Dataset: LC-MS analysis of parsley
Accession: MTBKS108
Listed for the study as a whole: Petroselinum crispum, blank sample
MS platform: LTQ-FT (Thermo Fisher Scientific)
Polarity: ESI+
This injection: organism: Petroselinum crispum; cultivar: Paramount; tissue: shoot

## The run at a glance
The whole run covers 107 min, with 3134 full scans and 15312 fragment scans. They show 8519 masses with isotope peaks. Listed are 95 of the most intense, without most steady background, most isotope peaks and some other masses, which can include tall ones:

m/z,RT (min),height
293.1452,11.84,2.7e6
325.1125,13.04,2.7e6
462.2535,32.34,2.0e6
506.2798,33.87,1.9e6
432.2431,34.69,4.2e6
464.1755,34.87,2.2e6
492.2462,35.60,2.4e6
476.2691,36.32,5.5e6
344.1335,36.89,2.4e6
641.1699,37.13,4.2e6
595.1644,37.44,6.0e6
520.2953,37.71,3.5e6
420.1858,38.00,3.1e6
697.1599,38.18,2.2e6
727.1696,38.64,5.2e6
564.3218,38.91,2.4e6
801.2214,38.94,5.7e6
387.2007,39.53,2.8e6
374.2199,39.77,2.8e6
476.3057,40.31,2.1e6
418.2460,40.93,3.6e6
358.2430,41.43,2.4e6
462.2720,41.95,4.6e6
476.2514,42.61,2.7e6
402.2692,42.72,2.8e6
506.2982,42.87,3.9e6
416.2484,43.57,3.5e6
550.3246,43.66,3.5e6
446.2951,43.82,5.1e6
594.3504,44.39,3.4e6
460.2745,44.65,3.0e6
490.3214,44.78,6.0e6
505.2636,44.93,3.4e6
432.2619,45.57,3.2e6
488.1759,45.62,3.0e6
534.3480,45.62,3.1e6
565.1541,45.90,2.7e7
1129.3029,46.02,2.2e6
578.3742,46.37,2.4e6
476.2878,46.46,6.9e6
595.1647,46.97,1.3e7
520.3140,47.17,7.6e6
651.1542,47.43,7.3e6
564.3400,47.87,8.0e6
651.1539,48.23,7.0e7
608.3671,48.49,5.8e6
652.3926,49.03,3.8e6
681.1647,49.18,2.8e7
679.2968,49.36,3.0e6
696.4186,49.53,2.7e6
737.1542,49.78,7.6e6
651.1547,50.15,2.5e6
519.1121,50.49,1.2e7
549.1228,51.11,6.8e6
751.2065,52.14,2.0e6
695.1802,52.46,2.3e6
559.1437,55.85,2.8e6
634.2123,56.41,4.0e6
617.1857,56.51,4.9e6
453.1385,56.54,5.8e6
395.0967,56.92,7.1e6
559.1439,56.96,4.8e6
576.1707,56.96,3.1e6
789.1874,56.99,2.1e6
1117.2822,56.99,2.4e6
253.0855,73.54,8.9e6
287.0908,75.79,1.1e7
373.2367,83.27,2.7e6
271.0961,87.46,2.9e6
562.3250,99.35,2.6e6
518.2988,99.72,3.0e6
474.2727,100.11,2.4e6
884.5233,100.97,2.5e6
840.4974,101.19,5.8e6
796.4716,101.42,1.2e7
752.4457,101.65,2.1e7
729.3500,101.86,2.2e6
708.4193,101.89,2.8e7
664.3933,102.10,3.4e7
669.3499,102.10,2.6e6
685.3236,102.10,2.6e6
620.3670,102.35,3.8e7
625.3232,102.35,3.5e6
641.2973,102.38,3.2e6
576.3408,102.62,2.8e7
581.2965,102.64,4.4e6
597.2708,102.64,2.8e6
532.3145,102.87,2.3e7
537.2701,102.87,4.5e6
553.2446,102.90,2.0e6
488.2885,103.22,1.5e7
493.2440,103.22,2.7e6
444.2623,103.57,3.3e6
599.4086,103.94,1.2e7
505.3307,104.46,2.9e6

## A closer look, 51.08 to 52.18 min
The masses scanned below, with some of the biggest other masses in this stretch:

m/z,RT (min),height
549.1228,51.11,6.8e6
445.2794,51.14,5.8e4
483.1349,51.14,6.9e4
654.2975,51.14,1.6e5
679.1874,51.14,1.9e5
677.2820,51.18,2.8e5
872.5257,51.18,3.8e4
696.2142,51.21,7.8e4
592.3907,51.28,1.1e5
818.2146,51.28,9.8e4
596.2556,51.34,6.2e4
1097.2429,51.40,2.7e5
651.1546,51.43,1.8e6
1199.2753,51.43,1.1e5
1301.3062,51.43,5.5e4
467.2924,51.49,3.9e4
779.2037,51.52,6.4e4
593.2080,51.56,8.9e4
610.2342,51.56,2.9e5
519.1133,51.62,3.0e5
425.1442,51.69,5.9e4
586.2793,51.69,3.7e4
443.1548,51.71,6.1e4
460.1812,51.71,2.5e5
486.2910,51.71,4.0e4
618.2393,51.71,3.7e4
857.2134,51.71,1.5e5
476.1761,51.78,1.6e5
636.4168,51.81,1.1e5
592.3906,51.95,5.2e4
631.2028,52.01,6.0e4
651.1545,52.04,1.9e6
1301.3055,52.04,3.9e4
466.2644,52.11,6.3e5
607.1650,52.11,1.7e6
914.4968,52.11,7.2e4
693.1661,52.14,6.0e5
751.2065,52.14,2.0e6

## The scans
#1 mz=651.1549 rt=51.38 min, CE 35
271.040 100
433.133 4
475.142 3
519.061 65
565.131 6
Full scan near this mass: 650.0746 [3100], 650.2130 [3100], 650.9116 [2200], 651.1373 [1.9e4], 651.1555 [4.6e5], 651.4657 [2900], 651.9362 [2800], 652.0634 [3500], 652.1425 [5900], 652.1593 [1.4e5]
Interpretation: Ranked ion formulas (unconfirmed): C23H32N4O16P+, score 0.09.

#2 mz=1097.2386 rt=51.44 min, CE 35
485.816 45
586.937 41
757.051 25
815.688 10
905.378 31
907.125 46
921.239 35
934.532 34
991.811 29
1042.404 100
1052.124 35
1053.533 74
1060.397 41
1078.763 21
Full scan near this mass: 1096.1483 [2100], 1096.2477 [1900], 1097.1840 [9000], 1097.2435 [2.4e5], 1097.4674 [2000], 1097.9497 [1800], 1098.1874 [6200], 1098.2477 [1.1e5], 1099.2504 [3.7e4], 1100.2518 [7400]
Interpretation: Tentative composition C50H49O28+. This ion alone may not settle the call. Much of the strong signal is not assigned to this ion.

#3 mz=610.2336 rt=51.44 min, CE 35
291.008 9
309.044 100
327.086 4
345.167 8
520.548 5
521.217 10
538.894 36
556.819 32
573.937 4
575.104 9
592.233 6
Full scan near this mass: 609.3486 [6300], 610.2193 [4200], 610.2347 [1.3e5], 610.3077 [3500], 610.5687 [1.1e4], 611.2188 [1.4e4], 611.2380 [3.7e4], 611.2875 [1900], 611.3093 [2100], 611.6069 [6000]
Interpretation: Tentative composition C25H40NO16+. A better scan would help confirm this.

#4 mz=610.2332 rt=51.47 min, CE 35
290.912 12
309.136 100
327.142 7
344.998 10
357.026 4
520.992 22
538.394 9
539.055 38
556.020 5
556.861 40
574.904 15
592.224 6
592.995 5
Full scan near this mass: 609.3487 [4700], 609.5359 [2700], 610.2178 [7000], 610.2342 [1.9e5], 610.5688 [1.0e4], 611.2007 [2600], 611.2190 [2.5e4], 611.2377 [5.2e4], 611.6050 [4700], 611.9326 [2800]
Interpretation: Tentative composition C25H40NO16+. A better scan would help confirm this. Much of the strong signal is not assigned to this ion.

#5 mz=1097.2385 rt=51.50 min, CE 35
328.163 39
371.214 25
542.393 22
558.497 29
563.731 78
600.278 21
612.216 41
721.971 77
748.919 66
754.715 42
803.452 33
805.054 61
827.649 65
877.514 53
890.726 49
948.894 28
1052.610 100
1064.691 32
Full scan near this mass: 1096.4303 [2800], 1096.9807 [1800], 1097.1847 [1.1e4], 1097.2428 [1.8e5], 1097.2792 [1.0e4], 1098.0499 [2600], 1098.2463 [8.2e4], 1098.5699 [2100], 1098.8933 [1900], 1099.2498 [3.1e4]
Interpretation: Tentative composition C50H49O28+. This ion alone may not settle the call. Much of the strong signal is not assigned to this ion.

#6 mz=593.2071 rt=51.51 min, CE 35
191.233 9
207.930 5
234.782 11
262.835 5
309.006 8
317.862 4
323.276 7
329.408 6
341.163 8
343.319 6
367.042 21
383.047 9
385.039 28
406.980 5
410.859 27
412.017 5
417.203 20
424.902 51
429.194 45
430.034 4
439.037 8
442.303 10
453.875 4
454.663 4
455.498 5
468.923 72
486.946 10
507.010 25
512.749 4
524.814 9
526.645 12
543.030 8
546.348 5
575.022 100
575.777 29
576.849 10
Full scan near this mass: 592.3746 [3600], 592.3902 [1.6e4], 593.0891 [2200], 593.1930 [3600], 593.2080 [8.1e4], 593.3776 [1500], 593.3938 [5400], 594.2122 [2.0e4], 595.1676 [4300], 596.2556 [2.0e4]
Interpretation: Tentative composition C25H37O16+. This ion alone may not settle the call. Much of the strong signal is not assigned to this ion.

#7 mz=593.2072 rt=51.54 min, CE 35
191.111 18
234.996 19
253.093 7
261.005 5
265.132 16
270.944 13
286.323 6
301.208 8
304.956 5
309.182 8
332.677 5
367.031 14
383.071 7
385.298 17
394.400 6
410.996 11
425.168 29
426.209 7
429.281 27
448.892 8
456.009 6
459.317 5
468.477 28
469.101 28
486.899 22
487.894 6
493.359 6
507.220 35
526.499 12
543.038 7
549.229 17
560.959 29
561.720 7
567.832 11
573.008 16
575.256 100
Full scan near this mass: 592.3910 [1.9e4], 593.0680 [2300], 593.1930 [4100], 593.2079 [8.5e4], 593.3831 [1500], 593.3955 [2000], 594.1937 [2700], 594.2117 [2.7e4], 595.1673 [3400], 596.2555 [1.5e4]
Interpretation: Tentative composition C25H37O16+. This ion alone may not settle the call. Much of the strong signal is not assigned to this ion.

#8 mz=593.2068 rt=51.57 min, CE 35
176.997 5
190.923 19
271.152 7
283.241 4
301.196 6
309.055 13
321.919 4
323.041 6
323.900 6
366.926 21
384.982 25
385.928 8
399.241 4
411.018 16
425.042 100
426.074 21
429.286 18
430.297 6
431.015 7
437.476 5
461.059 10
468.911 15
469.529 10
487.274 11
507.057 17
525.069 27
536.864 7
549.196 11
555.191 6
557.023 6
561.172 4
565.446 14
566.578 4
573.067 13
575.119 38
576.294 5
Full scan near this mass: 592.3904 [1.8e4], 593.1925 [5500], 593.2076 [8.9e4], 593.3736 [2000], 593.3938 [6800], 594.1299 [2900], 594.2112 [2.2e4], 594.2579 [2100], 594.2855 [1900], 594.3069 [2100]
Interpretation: Tentative composition C25H37O16+. This ion alone may not settle the call. Much of the strong signal is not assigned to this ion.

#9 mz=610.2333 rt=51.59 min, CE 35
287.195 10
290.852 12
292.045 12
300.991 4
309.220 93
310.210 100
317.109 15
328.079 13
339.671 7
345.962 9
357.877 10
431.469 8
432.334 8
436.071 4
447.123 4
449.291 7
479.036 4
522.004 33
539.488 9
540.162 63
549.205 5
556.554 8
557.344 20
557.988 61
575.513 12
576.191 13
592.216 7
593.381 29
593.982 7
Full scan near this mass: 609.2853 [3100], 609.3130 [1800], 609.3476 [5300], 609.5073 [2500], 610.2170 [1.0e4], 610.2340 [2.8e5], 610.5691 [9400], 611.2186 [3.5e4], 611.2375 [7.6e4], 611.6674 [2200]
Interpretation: Tentative composition C25H40NO16+. A better scan would help confirm this. Much of the strong signal is not assigned to this ion.

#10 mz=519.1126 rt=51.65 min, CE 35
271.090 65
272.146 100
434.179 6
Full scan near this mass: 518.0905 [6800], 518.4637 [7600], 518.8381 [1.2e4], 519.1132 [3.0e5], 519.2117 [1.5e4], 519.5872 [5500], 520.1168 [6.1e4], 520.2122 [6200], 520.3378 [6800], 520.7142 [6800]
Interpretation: Tentative composition C24H23O13+. A better scan would help confirm this. Much of the strong signal is not assigned to this ion.

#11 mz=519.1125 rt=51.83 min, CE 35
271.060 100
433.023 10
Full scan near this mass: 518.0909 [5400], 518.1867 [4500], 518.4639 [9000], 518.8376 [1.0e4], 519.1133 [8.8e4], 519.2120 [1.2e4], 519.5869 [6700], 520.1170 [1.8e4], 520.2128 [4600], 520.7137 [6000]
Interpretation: Tentative composition C24H23O13+. Confidence 0.72.
Structure candidates, most likely first:
  Malonylgenistin, O=C(O)CC(=O)OCC1OC(Oc2cc(O)c3c(=O)c(-c4ccc(O)cc4)coc3c2)C(O)C(O)C1O as [M+H]+ (11%)
  O=C(O)CC(=O)OCC1OC(Oc2cc(O)c3c(=O)cc(-c4ccc(O)cc4)oc3c2)C(O)C(O)C1O as [M+H]+ (8%)
  Pelargonidin 3-O-(6-O-malonyl-glucoside), O=C(O)CC(=O)OCC1OC(Oc2cc3c(O)cc(O)cc3[o+]c2-c2ccc(O)cc2)C(O)C(O)C1O as [M]+ (8%)
  not listed (73%)

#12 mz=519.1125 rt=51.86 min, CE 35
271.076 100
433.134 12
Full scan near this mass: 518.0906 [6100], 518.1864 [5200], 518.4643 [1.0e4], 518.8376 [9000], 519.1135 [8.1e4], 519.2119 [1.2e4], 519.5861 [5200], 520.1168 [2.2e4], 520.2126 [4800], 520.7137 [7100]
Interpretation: Tentative composition C24H23O13+. A better scan would help confirm this. Confidence 0.71.
Structure candidates, most likely first:
  Malonylgenistin, O=C(O)CC(=O)OCC1OC(Oc2cc(O)c3c(=O)c(-c4ccc(O)cc4)coc3c2)C(O)C(O)C1O as [M+H]+ (7%)
  O=C(O)CC(=O)OCC1OC(Oc2cc(O)c3c(=O)cc(-c4ccc(O)cc4)oc3c2)C(O)C(O)C1O as [M+H]+ (5%)
  Pelargonidin 3-O-(6-O-malonyl-glucoside), O=C(O)CC(=O)OCC1OC(Oc2cc3c(O)cc(O)cc3[o+]c2-c2ccc(O)cc2)C(O)C(O)C1O as [M]+ (5%)
  not listed (83%)

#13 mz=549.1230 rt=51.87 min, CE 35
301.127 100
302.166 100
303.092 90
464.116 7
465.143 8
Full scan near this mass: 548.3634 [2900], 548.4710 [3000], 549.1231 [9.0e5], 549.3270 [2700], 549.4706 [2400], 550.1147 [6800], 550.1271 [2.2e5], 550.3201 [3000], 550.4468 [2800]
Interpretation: Unknown.

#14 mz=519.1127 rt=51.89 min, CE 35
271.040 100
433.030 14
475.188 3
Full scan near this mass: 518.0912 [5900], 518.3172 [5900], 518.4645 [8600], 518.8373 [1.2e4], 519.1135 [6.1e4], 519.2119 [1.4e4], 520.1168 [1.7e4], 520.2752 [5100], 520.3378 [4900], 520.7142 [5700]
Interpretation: Tentative composition C24H23O13+. A better scan would help confirm this.

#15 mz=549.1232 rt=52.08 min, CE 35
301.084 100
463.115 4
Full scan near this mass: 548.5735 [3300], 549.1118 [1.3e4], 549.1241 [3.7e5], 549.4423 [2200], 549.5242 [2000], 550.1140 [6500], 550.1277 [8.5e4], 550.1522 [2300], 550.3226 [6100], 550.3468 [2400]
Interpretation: Tentative composition C25H25O14+. A better scan would help confirm this.

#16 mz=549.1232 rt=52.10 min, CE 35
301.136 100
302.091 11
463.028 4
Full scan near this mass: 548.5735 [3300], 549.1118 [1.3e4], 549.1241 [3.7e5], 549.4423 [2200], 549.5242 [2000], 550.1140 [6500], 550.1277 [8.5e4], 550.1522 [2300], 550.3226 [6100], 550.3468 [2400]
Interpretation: Tentative composition C25H25O14+. A better scan would help confirm this. Much of the strong signal is not assigned to this ion.

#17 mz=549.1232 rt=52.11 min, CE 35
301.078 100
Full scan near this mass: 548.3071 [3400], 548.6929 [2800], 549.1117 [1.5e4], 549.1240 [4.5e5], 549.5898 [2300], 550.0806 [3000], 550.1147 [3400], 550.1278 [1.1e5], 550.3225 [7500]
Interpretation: Tentative composition C25H25O14+. Confidence 0.76.
Structure candidates, most likely first:
  Peonidin 3-(6''-malonyl-glucoside), COc1cc(-c2[o+]c3cc(O)cc(O)c3cc2OC2OC(COC(=O)CC(=O)O)C(O)C(O)C2O)ccc1O as [M]+ (18%)
  Chrysoeriol 7-O-(6''-malonyl-glucoside), COc1cc(-c2cc(=O)c3c(O)cc(OC4OC(COC(=O)CC(=O)O)C(O)C(O)C4O)cc3o2)ccc1O as [M+H]+ (7%)
  COc1c(OC2OC(COC(=O)CC(=O)O)C(O)C(O)C2O)cc2oc(-c3ccc(O)cc3)cc(=O)c2c1O as [M+H]+ (5%)
  COc1c(OC2OC(COC(=O)CC(=O)O)C(O)C(O)C2O)cc2occ(-c3ccc(O)cc3)c(=O)c2c1O as [M+H]+ (5%)
  Luteolin 4'-methyl ether 7-(6''-malonylglucoside), COc1ccc(-c2cc(=O)c3c(O)cc(OC4OC(COC(=O)CC(=O)O)C(O)C(O)C4O)cc3o2)cc1O as [M+H]+ (4%)
  not listed (61%)

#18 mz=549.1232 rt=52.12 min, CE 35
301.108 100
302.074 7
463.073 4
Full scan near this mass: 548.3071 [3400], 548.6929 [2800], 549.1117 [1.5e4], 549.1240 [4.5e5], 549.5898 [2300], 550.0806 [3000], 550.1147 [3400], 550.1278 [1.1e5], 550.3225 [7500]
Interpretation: Tentative composition C25H25O14+. A better scan would help confirm this. Confidence 0.74.
Structure candidates, most likely first:
  Peonidin 3-(6''-malonyl-glucoside), COc1cc(-c2[o+]c3cc(O)cc(O)c3cc2OC2OC(COC(=O)CC(=O)O)C(O)C(O)C2O)ccc1O as [M]+ (11%)
  Chrysoeriol 7-O-(6''-malonyl-glucoside), COc1cc(-c2cc(=O)c3c(O)cc(OC4OC(COC(=O)CC(=O)O)C(O)C(O)C4O)cc3o2)ccc1O as [M+H]+ (4%)
  COc1c(OC2OC(COC(=O)CC(=O)O)C(O)C(O)C2O)cc2oc(-c3ccc(O)cc3)cc(=O)c2c1O as [M+H]+ (3%)
  COc1c(OC2OC(COC(=O)CC(=O)O)C(O)C(O)C2O)cc2occ(-c3ccc(O)cc3)c(=O)c2c1O as [M+H]+ (3%)
  Luteolin 4'-methyl ether 7-(6''-malonylglucoside), COc1ccc(-c2cc(=O)c3c(O)cc(OC4OC(COC(=O)CC(=O)O)C(O)C(O)C4O)cc3o2)cc1O as [M+H]+ (3%)
  not listed (76%)

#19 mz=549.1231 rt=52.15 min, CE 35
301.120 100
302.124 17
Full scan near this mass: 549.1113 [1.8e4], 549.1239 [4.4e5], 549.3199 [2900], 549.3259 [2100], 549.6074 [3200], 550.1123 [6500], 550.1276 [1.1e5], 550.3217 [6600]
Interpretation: Tentative composition C25H25O14+. A better scan would help confirm this.

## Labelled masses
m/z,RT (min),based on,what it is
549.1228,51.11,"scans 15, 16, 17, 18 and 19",tentatively C25H25O14+
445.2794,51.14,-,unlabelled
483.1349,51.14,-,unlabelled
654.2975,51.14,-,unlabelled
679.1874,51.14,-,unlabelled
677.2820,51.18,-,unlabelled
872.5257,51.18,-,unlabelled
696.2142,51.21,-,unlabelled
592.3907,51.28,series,"likely an ethoxylated polymer, in a series with steps of C2H4O"
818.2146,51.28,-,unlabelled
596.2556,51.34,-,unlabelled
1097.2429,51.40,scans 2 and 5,tentatively C50H49O28+ (the spectrum may be mixed)
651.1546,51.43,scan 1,unlabelled
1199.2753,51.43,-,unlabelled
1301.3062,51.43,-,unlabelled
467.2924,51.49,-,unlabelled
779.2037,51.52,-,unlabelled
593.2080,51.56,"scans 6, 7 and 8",tentatively C25H37O16+ (the spectrum may be mixed)
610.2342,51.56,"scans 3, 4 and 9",tentatively C25H40NO16+
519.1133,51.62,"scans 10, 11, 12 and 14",tentatively C24H23O13+ (the spectrum may be mixed)
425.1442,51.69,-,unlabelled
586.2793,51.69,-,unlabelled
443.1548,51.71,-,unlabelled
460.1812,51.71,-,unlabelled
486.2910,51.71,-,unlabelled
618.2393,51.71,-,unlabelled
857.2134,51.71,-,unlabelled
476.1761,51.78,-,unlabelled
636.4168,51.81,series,"likely an ethoxylated polymer, in a series with steps of C2H4O"
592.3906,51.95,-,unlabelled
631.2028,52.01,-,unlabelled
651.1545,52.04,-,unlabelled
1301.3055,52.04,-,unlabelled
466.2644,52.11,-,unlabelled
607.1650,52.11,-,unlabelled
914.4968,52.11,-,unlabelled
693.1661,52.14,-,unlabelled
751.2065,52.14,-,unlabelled